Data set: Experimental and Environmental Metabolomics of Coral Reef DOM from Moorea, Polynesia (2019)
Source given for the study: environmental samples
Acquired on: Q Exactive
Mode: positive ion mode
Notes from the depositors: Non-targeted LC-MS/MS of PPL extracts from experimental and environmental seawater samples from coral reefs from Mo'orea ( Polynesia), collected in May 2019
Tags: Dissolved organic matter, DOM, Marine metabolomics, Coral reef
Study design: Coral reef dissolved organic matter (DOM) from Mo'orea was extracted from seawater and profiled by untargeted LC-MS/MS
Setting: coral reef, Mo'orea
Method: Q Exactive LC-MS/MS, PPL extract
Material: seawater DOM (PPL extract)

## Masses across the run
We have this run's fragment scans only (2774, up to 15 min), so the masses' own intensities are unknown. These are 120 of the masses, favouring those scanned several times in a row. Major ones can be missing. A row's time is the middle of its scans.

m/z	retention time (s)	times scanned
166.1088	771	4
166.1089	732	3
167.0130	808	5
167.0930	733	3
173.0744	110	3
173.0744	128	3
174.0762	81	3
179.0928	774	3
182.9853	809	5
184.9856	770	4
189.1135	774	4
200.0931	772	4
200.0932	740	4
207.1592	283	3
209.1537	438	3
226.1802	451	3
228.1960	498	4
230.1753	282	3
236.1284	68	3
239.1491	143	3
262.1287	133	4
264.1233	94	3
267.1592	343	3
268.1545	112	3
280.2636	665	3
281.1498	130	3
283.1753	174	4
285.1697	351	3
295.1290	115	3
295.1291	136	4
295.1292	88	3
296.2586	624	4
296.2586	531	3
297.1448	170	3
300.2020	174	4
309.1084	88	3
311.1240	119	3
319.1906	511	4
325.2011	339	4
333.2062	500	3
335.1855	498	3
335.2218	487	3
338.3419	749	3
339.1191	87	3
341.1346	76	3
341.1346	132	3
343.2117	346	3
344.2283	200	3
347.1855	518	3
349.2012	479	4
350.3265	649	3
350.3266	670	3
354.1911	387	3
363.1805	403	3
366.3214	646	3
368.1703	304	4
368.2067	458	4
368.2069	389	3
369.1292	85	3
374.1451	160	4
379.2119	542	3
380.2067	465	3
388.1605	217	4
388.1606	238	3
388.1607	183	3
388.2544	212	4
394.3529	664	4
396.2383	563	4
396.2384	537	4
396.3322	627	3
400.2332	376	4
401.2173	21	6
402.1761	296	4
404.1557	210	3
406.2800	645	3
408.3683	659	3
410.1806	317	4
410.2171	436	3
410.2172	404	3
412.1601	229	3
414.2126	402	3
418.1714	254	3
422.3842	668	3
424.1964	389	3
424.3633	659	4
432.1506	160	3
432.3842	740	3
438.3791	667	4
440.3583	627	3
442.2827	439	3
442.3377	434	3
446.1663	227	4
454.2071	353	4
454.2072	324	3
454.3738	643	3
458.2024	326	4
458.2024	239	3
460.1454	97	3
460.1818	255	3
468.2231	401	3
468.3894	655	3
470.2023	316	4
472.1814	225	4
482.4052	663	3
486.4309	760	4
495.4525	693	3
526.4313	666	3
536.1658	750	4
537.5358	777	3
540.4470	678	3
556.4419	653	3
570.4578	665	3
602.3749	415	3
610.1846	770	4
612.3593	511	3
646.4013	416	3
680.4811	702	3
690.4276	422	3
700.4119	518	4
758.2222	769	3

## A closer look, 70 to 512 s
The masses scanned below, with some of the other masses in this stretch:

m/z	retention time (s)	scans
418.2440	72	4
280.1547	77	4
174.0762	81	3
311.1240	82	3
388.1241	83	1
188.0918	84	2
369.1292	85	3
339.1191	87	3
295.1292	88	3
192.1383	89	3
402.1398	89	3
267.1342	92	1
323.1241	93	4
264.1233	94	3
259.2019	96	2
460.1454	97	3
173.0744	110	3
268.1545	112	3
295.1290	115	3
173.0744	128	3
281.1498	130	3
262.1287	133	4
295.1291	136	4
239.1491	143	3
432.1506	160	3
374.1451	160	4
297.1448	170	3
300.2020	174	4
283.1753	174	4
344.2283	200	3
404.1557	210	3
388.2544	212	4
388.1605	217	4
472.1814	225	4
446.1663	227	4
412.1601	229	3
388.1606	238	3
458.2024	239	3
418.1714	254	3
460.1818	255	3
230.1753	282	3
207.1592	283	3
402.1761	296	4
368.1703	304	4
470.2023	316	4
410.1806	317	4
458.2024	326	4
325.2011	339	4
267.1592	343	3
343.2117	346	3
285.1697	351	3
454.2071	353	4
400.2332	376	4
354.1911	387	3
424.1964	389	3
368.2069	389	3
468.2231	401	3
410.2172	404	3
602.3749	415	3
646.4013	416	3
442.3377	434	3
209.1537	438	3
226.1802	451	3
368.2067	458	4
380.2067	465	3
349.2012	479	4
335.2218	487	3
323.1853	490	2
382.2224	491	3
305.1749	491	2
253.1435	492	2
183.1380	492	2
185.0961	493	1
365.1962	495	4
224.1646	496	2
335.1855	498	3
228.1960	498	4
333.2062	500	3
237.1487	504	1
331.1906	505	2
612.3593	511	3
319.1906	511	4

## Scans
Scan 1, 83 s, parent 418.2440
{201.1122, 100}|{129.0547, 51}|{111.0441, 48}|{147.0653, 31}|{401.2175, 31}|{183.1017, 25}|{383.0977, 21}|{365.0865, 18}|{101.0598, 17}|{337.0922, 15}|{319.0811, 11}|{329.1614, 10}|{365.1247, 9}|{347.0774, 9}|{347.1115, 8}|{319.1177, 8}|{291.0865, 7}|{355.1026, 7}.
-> The ion is C20H36NO8+. (p = 1.00).
Assigned peaks:
101.0598: C5H9O2+
111.0441: C6H7O2+
129.0547: C6H9O3+
147.0653: C6H11O4+
183.1017: C10H15O3+
201.1122: C10H17O4+
401.2175: C20H33O8+

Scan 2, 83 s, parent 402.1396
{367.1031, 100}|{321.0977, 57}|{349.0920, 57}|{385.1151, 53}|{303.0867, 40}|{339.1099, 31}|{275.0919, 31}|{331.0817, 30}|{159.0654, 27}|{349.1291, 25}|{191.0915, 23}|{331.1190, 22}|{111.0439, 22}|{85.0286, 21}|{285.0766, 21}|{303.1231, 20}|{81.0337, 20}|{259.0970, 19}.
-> Likely formula C17H20O10 ([M+NH4]+, ion C17H24NO10+). (p = 0.98).
Assigned peaks:
81.0337: C5H5O+
85.0286: C4H5O2+
111.0439: C6H7O2+
159.0654: C7H11O4+
191.0915: C8H15O5+
259.0970: C15H15O4+
275.0919: C15H15O5+
285.0766: C16H13O5+
303.0867: C16H15O6+
321.0977: C16H17O7+
331.0817: C17H15O7+
349.0920: C17H17O8+
367.1031: C17H19O9+

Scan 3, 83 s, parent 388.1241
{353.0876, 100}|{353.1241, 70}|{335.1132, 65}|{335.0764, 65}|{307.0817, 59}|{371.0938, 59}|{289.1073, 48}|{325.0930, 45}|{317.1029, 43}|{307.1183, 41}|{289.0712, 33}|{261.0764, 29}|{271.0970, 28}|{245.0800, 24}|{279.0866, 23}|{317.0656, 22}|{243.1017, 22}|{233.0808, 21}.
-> Likely formula C16H18O10 ([M+NH4]+, ion C16H22NO10+). (p = 0.92).
Assigned peaks:
233.0808: C13H13O4+
243.1017: C15H15O3+
261.0764: C14H13O5+
279.0866: C14H15O6+
289.0712: C15H13O6+
307.0817: C15H15O7+
317.0656: C16H13O7+
325.0930: C15H17O8+
335.0764: C16H15O8+
353.0876: C16H17O9+

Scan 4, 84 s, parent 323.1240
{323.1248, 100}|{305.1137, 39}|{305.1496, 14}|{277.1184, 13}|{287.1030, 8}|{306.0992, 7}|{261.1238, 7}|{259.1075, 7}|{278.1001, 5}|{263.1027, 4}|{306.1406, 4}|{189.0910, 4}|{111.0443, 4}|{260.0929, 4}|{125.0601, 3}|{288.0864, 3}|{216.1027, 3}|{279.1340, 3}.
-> The ion is C15H19N2O6+. (p = 0.99).
Assigned peaks:
111.0443: C6H7O2+
125.0601: C7H9O2+
189.0910: C12H13O2+
216.1027: C13H14NO2+
259.1075: C14H15N2O3+
260.0929: C14H14NO4+
261.1238: C14H17N2O3+
263.1027: C13H15N2O4+
277.1184: C14H17N2O4+
279.1340: C14H19N2O4+
287.1030: C15H15N2O4+
288.0864: C15H14NO5+
305.1137: C15H17N2O5+
323.1248: precursor

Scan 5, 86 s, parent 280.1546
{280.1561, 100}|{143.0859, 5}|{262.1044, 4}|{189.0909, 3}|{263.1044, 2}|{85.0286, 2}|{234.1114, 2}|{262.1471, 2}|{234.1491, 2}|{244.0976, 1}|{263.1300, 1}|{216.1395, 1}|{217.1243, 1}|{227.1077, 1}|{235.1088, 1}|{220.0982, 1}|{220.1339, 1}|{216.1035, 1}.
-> The ion is C15H22NO4+. (p = 0.91).
Assigned peaks:
85.0286: C4H5O2+
143.0859: C11H11+
189.0909: C12H13O2+
220.1339: C13H18NO2+
227.1077: C15H15O2+
234.1491: C14H20NO2+
280.1561: precursor

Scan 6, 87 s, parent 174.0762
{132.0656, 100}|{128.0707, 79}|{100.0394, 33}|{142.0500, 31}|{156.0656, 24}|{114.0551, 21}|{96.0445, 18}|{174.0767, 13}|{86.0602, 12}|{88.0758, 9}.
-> Likely formula C7H11NO4 ([M+H]+, ion C7H12NO4+). (p = 1.00). Likely class: Carboxylic acids and derivatives.
Assigned peaks:
86.0602: C4H8NO+
88.0758: C4H10NO+
96.0445: C5H6NO+
100.0394: C4H6NO2+
114.0551: C5H8NO2+
128.0707: C6H10NO2+
132.0656: C5H10NO3+
142.0500: C6H8NO3+
156.0656: C7H10NO3+
174.0767: precursor

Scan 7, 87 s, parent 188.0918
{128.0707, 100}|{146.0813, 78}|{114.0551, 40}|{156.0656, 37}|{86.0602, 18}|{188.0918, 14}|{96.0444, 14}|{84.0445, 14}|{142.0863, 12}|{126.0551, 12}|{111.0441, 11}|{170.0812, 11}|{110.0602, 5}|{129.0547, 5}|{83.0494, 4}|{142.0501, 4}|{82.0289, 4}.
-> The ion is C8H14NO4+. (p = 1.00). Likely class: Organooxygen compounds.
Assigned peaks:
82.0289: C4H4NO+
83.0494: C5H7O+
84.0445: C4H6NO+
86.0602: C4H8NO+
96.0444: C5H6NO+
110.0602: C6H8NO+
111.0441: C6H7O2+
114.0551: C5H8NO2+
126.0551: C6H8NO2+
128.0707: C6H10NO2+
129.0547: C6H9O3+
142.0501: C6H8NO3+
142.0863: C7H12NO2+
146.0813: C6H12NO3+
156.0656: C7H10NO3+
170.0812: C8H12NO3+
188.0918: precursor

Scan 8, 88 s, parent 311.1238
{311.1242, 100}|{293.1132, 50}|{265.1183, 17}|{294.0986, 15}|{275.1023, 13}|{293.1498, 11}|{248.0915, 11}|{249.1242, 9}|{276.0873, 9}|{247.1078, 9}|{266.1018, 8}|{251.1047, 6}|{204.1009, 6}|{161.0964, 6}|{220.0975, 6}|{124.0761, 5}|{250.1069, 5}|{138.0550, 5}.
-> Likely formula C14H18N2O6 ([M+H]+, ion C14H19N2O6+). (p = 0.86).
Assigned peaks:
124.0761: C7H10NO+
138.0550: C7H8NO2+
161.0964: C11H13O+
220.0975: C12H14NO3+
247.1078: C13H15N2O3+
248.0915: C13H14NO4+
249.1242: C13H17N2O3+
250.1069: C13H16NO4+
265.1183: C13H17N2O4+
266.1018: C13H16NO5+
275.1023: C14H15N2O4+
276.0873: C14H14NO5+
293.1132: C14H17N2O5+
311.1242: precursor

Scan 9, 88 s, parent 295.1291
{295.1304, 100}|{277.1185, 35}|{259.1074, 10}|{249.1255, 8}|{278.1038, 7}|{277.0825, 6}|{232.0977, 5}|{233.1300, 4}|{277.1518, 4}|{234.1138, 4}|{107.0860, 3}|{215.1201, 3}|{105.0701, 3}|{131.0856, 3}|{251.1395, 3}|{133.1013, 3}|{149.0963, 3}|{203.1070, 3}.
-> The ion is C14H19N2O5+. (p = 1.00).
Assigned peaks:
105.0701: C8H9+
107.0860: C8H11+
131.0856: C10H11+
133.1013: C10H13+
149.0963: C10H13O+
203.1070: C13H15O2+
232.0977: C13H14NO3+
251.1395: C13H19N2O3+
259.1074: C14H15N2O3+
277.1185: C14H17N2O4+
295.1304: precursor

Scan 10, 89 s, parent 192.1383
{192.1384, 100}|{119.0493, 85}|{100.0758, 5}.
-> The ion is C12H18NO+. (p = 1.00). Likely class: Benzene and substituted derivatives.
Assigned peaks:
100.0758: C5H10NO+
119.0493: C8H7O+
192.1384: precursor

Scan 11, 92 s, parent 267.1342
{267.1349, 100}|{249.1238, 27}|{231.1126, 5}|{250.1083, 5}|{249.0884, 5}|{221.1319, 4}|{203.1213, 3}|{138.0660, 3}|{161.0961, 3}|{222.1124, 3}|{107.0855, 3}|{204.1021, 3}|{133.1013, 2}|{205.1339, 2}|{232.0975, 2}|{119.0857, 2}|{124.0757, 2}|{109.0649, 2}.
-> The ion is C13H19N2O4+. (p = 0.93).
Assigned peaks:
107.0855: C8H11+
109.0649: C7H9O+
119.0857: C9H11+
124.0757: C7H10NO+
133.1013: C10H13+
161.0961: C11H13O+
204.1021: C12H14NO2+
205.1339: C12H17N2O+
222.1124: C12H16NO3+
231.1126: C13H15N2O2+
232.0975: C13H14NO3+
249.1238: C13H17N2O3+
250.1083: C13H16NO4+
267.1349: precursor

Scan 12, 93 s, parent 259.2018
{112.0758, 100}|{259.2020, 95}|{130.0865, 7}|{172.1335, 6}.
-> The ion is C13H27N2O3+. (p = 0.98).
Assigned peaks:
112.0758: C6H10NO+
130.0865: C6H12NO2+
172.1335: C9H18NO2+
259.2020: precursor

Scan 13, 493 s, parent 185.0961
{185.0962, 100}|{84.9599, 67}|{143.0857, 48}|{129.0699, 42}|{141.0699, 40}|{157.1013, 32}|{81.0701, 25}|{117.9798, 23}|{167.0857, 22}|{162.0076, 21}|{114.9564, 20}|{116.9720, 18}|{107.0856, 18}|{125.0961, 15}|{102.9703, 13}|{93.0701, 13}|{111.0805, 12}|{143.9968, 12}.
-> The ion is C13H13O+.

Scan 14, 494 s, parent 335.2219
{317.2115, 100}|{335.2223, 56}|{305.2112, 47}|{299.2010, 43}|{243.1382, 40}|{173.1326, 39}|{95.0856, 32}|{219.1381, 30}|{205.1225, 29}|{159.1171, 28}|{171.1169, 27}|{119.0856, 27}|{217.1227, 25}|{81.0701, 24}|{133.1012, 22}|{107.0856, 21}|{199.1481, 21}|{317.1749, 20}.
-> Likely formula C20H30O4 ([M+H]+, ion C20H31O4+). (p = 0.82).
Assigned peaks:
81.0701: C6H9+
95.0856: C7H11+
107.0856: C8H11+
119.0856: C9H11+
133.1012: C10H13+
159.1171: C12H15+
171.1169: C13H15+
173.1326: C13H17+
199.1481: C15H19+
205.1225: C13H17O2+
217.1227: C14H17O2+
219.1381: C14H19O2+
299.2010: C20H27O2+
305.2112: C19H29O3+
317.2115: C20H29O3+
335.2223: precursor

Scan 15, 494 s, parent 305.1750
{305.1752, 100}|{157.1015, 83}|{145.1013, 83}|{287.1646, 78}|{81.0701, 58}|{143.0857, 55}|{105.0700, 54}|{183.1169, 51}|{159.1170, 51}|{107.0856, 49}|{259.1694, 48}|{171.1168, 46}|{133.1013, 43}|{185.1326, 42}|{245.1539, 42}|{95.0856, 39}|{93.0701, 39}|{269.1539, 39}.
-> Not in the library, but it fragments like Damsin (C=C1C(=O)OC2C1CCC(C)C1CCC(=O)C12C) offset by +56.0262 = +C3H4O. Ion C18H25O4+, neutral C18H24O4. The link is tentative.
Assigned peaks:
81.0701: C6H9+
93.0701: C7H9+
95.0856: C7H11+
105.0700: C8H9+
107.0856: C8H11+
133.1013: C10H13+
143.0857: C11H11+
145.1013: C11H13+
157.1015: C12H13+
159.1170: C12H15+
171.1168: C13H15+
185.1326: C14H17+
245.1539: C16H21O2+
259.1694: C17H23O2+
269.1539: C18H21O2+
287.1646: C18H23O3+
305.1752: precursor

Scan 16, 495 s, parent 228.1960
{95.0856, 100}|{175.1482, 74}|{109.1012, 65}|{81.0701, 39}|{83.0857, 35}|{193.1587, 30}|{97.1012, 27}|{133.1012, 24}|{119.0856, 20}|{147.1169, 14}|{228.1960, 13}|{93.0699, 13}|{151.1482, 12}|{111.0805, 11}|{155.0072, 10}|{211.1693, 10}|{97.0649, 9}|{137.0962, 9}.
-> The ion is C13H26NO2+. (p = 1.00). Likely class: Fatty Acyls.
Assigned peaks:
81.0701: C6H9+
83.0857: C6H11+
93.0699: C7H9+
95.0856: C7H11+
97.0649: C6H9O+
97.1012: C7H13+
109.1012: C8H13+
111.0805: C7H11O+
119.0856: C9H11+
133.1012: C10H13+
147.1169: C11H15+
151.1482: C11H19+
175.1482: C13H19+
193.1587: C13H21O+
211.1693: C13H23O2+
228.1960: precursor

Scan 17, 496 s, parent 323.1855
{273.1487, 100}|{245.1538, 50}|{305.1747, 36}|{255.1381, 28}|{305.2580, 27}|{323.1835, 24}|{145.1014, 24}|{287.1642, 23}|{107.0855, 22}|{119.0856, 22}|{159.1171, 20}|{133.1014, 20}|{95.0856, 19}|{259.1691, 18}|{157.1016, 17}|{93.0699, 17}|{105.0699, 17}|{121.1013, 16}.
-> Likely formula C18H26O5 ([M+H]+, ion C18H27O5+). (p = 0.89).
Assigned peaks:
93.0699: C7H9+
95.0856: C7H11+
105.0699: C8H9+
107.0855: C8H11+
119.0856: C9H11+
121.1013: C9H13+
133.1014: C10H13+
145.1014: C11H13+
157.1016: C12H13+
159.1171: C12H15+
245.1538: C16H21O2+
255.1381: C17H19O2+
259.1691: C17H23O2+
273.1487: C17H21O3+
287.1642: C18H23O3+
305.1747: C18H25O4+
323.1835: precursor

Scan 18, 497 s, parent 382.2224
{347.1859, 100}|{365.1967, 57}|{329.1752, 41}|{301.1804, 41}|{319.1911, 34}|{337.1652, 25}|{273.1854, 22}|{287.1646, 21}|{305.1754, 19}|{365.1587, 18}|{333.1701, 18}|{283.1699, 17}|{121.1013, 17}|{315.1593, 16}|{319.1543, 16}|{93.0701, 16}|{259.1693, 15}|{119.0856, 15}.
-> Likely formula C20H28O6 ([M+NH4]+, ion C20H32NO6+). (p = 0.98).
Assigned peaks:
93.0701: C7H9+
119.0856: C9H11+
121.1013: C9H13+
259.1693: C17H23O2+
273.1854: C18H25O2+
283.1699: C19H23O2+
287.1646: C18H23O3+
301.1804: C19H25O3+
305.1754: C18H25O4+
315.1593: C19H23O4+
319.1543: C18H23O5+
319.1911: C19H27O4+
329.1752: C20H25O4+
333.1701: C19H25O5+
337.1652: C18H25O6+
347.1859: C20H27O5+
365.1967: C20H29O6+

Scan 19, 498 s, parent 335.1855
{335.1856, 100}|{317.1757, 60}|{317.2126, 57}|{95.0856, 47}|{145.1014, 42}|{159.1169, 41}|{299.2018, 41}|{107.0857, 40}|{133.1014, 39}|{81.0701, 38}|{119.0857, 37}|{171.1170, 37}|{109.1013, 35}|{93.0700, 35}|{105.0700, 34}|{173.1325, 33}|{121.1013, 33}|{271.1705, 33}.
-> The ion is C19H27O5+. (p = 0.99).
Assigned peaks:
81.0701: C6H9+
93.0700: C7H9+
95.0856: C7H11+
105.0700: C8H9+
107.0857: C8H11+
109.1013: C8H13+
119.0857: C9H11+
121.1013: C9H13+
133.1014: C10H13+
145.1014: C11H13+
159.1169: C12H15+
171.1170: C13H15+
173.1325: C13H17+
271.1705: C18H23O2+
317.1757: C19H25O4+
335.1856: precursor

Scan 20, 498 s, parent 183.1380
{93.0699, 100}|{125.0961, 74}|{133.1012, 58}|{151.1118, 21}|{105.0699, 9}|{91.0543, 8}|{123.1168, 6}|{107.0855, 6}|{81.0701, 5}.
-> The ion is C11H19O2+. (p = 1.00).
Assigned peaks:
81.0701: C6H9+
91.0543: C7H7+
93.0699: C7H9+
105.0699: C8H9+
107.0855: C8H11+
123.1168: C9H15+
125.0961: C8H13O+
133.1012: C10H13+
151.1118: C10H15O+

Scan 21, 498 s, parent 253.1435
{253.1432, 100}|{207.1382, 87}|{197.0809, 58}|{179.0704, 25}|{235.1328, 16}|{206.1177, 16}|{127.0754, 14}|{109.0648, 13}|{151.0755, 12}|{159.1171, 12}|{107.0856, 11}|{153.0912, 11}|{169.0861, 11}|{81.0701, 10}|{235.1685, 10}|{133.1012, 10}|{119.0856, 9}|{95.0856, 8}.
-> Likely formula C14H20O4 ([M+H]+, ion C14H21O4+). (p = 0.91).
Assigned peaks:
81.0701: C6H9+
95.0856: C7H11+
107.0856: C8H11+
109.0648: C7H9O+
119.0856: C9H11+
127.0754: C7H11O2+
133.1012: C10H13+
151.0755: C9H11O2+
153.0912: C9H13O2+
159.1171: C12H15+
169.0861: C9H13O3+
179.0704: C10H11O3+
197.0809: C10H13O4+
207.1382: C13H19O2+
235.1328: C14H19O3+
253.1432: precursor

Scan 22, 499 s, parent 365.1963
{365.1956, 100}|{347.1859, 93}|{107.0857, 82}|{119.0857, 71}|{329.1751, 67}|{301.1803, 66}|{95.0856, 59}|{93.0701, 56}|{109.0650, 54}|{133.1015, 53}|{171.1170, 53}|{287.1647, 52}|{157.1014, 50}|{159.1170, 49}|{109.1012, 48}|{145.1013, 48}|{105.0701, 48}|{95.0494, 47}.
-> The ion is C20H29O6+. (p = 1.00).
Assigned peaks:
93.0701: C7H9+
95.0494: C6H7O+
95.0856: C7H11+
105.0701: C8H9+
107.0857: C8H11+
109.0650: C7H9O+
109.1012: C8H13+
119.0857: C9H11+
133.1015: C10H13+
145.1013: C11H13+
157.1014: C12H13+
159.1170: C12H15+
171.1170: C13H15+
287.1647: C18H23O3+
301.1803: C19H25O3+
329.1751: C20H25O4+
347.1859: C20H27O5+
365.1956: precursor

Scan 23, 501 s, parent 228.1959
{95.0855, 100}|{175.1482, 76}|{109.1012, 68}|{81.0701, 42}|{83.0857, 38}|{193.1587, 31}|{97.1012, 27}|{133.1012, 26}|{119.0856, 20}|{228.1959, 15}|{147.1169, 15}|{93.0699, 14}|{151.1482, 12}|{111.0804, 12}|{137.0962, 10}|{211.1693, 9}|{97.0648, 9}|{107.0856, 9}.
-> The ion is C13H26NO2+. (p = 1.00). Likely class: Fatty Acyls.
Assigned peaks:
81.0701: C6H9+
83.0857: C6H11+
93.0699: C7H9+
95.0855: C7H11+
97.0648: C6H9O+
97.1012: C7H13+
107.0856: C8H11+
109.1012: C8H13+
111.0804: C7H11O+
119.0856: C9H11+
133.1012: C10H13+
147.1169: C11H15+
151.1482: C11H19+
175.1482: C13H19+
193.1587: C13H21O+
211.1693: C13H23O2+
228.1959: precursor

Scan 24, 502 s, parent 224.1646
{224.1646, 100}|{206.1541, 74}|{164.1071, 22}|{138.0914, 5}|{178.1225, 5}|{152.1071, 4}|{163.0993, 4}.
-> Likely formula C13H21NO2 ([M+H]+, ion C13H22NO2+). (p = 0.85).
Assigned peaks:
138.0914: C8H12NO+
152.1071: C9H14NO+
164.1071: C10H14NO+
178.1225: C11H16NO+
206.1541: C13H20NO+
224.1646: precursor

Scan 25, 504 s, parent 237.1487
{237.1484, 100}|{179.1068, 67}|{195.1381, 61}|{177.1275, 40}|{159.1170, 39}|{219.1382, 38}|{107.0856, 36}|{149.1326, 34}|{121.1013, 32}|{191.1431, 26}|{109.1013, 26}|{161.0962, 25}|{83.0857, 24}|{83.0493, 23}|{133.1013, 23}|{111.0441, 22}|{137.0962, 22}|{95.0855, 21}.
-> Likely formula C14H20O3 ([M+H]+, ion C14H21O3+). (p = 0.78).
Assigned peaks:
83.0493: C5H7O+
83.0857: C6H11+
95.0855: C7H11+
107.0856: C8H11+
109.1013: C8H13+
111.0441: C6H7O2+
121.1013: C9H13+
133.1013: C10H13+
137.0962: C9H13O+
149.1326: C11H17+
159.1170: C12H15+
161.0962: C11H13O+
177.1275: C12H17O+
179.1068: C11H15O2+
191.1431: C13H19O+
195.1381: C12H19O2+
219.1382: C14H19O2+
237.1484: precursor

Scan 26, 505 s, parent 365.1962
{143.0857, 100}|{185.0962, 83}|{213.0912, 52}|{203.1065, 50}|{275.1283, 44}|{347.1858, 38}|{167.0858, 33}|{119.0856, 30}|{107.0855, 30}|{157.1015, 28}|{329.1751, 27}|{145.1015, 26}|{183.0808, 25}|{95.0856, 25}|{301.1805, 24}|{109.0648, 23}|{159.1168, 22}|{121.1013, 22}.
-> Likely formula C20H28O6 ([M+H]+, ion C20H29O6+). (p = 0.94).
Assigned peaks:
95.0856: C7H11+
107.0855: C8H11+
109.0648: C7H9O+
119.0856: C9H11+
121.1013: C9H13+
143.0857: C11H11+
145.1015: C11H13+
157.1015: C12H13+
159.1168: C12H15+
167.0858: C13H11+
183.0808: C13H11O+
185.0962: C13H13O+
203.1065: C13H15O2+
275.1283: C16H19O4+
301.1805: C19H25O3+
329.1751: C20H25O4+
347.1858: C20H27O5+

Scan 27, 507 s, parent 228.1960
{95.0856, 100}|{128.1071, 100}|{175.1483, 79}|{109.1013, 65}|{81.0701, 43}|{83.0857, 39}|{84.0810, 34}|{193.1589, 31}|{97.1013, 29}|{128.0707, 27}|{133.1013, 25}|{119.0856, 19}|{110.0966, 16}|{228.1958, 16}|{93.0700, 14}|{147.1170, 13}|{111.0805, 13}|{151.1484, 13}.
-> The ion is C13H26NO2+. (p = 1.00). Likely class: Fatty Acyls.
Assigned peaks:
81.0701: C6H9+
83.0857: C6H11+
84.0810: C5H10N+
93.0700: C7H9+
95.0856: C7H11+
97.1013: C7H13+
109.1013: C8H13+
110.0966: C7H12N+
111.0805: C7H11O+
119.0856: C9H11+
128.0707: C6H10NO2+
128.1071: C7H14NO+
133.1013: C10H13+
147.1170: C11H15+
151.1484: C11H19+
175.1483: C13H19+
193.1589: C13H21O+
228.1958: precursor

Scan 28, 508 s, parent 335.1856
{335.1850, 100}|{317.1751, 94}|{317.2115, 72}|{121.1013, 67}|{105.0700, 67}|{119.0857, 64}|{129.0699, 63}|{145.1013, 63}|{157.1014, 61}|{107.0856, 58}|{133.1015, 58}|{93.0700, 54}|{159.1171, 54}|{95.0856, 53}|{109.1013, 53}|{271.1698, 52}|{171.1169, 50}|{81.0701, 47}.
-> The ion is C19H27O5+. (p = 1.00).
Assigned peaks:
81.0701: C6H9+
93.0700: C7H9+
95.0856: C7H11+
105.0700: C8H9+
107.0856: C8H11+
109.1013: C8H13+
119.0857: C9H11+
121.1013: C9H13+
129.0699: C10H9+
133.1015: C10H13+
145.1013: C11H13+
157.1014: C12H13+
159.1171: C12H15+
171.1169: C13H15+
271.1698: C18H23O2+
317.1751: C19H25O4+
335.1850: precursor

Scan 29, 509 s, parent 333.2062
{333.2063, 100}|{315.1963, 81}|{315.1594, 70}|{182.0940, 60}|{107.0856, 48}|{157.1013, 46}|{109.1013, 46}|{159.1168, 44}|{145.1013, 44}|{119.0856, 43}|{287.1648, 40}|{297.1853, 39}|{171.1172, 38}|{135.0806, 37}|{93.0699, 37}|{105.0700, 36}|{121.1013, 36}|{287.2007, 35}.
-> The ion is C20H29O4+. (p = 1.00).
Assigned peaks:
93.0699: C7H9+
105.0700: C8H9+
107.0856: C8H11+
109.1013: C8H13+
119.0856: C9H11+
121.1013: C9H13+
135.0806: C9H11O+
145.1013: C11H13+
157.1013: C12H13+
159.1168: C12H15+
171.1172: C13H15+
182.0940: C10H14O3+•
287.1648: C18H23O3+
287.2007: C19H27O2+
297.1853: C20H25O2+
315.1963: C20H27O3+
333.2063: precursor

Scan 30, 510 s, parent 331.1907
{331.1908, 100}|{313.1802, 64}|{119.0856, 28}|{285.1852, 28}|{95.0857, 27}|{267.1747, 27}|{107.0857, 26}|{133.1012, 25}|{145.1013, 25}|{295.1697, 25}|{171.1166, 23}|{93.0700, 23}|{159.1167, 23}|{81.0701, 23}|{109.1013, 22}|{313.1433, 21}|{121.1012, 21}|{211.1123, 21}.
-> The ion is C20H27O4+. (p = 1.00).
Assigned peaks:
81.0701: C6H9+
93.0700: C7H9+
95.0857: C7H11+
107.0857: C8H11+
109.1013: C8H13+
119.0856: C9H11+
121.1012: C9H13+
133.1012: C10H13+
145.1013: C11H13+
159.1167: C12H15+
171.1166: C13H15+
211.1123: C15H15O+
267.1747: C19H23O+
285.1852: C19H25O2+
295.1697: C20H23O2+
313.1802: C20H25O3+
331.1908: precursor

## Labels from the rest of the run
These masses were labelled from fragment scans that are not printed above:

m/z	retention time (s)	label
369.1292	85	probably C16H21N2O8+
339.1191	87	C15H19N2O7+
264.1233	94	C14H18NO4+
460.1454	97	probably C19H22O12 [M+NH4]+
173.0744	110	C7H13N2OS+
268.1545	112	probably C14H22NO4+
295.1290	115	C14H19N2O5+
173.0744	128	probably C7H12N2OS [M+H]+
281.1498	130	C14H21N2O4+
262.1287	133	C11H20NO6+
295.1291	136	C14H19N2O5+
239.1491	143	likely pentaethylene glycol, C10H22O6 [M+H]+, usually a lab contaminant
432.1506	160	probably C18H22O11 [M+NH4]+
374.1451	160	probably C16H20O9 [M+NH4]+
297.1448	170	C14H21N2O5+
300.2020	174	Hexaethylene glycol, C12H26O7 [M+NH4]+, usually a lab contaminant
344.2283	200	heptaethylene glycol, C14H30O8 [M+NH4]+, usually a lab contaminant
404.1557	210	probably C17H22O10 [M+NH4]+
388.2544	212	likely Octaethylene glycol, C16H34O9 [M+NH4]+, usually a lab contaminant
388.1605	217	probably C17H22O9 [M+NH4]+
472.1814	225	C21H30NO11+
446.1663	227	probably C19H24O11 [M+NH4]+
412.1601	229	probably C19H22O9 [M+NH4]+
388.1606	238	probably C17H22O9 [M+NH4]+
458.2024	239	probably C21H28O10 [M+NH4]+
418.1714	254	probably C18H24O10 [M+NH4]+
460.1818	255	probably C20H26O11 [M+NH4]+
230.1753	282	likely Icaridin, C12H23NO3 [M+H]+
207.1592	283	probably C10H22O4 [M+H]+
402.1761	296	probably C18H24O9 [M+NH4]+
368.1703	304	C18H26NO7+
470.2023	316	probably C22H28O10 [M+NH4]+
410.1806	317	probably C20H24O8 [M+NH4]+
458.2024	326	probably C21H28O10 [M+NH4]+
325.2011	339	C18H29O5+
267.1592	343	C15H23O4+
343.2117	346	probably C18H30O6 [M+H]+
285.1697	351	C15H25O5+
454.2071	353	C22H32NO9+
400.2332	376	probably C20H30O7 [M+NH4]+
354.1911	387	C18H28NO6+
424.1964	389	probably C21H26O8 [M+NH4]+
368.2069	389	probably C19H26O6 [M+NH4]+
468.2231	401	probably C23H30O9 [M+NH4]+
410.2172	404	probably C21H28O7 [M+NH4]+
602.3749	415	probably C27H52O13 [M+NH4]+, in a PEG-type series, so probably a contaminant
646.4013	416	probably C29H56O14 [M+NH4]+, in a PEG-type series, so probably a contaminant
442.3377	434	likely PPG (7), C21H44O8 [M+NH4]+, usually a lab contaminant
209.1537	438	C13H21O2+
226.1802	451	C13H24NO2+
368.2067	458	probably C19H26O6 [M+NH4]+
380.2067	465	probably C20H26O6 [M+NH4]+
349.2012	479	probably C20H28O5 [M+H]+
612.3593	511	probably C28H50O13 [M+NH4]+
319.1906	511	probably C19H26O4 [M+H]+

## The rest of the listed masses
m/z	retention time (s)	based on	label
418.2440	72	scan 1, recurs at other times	C20H36NO8+ (perhaps background, or a peak's tail)
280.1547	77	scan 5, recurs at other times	C15H22NO4+ (perhaps background, or a peak's tail)
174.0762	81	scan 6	probably C7H11NO4 [M+H]+
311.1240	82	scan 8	probably C14H18N2O6 [M+H]+
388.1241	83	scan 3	probably C16H18O10 [M+NH4]+
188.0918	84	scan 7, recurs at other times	C8H14NO4+ (perhaps background, or a peak's tail)
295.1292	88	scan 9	C14H19N2O5+
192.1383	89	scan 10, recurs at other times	C12H18NO+ (perhaps background, or a peak's tail)
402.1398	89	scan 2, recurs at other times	probably C17H20O10 [M+NH4]+ (perhaps background, or a peak's tail)
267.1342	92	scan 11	C13H19N2O4+
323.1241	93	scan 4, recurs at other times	C15H19N2O6+ (perhaps background, or a peak's tail)
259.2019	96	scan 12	C13H27N2O3+
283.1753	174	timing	probably [M+H]+ of the molecule that gives 300.2020 (Hexaethylene glycol), usually a lab contaminant
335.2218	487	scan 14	probably C20H30O4 [M+H]+
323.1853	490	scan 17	probably C18H26O5 [M+H]+
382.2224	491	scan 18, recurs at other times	probably C20H28O6 [M+NH4]+ (perhaps background, or a peak's tail)
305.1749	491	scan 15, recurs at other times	C18H25O4+ (perhaps background, or a peak's tail)
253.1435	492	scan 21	probably C14H20O4 [M+H]+
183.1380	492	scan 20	C11H19O2+
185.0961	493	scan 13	probably C13H13O+
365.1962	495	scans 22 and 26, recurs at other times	probably C20H28O6 [M+H]+ (perhaps background, or a peak's tail)
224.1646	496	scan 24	probably C13H21NO2 [M+H]+
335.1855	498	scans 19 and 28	C19H27O5+
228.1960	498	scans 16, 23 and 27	C13H26NO2+
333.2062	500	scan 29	C20H29O4+
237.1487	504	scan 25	probably C14H20O3 [M+H]+
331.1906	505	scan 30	C20H27O4+

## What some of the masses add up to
- At 174 s, 2 masses probably come from one molecule, Hexaethylene glycol (C12H26O7), usually a lab contaminant: 300.2020 [M+NH4]+ and 283.1753 [M+H]+.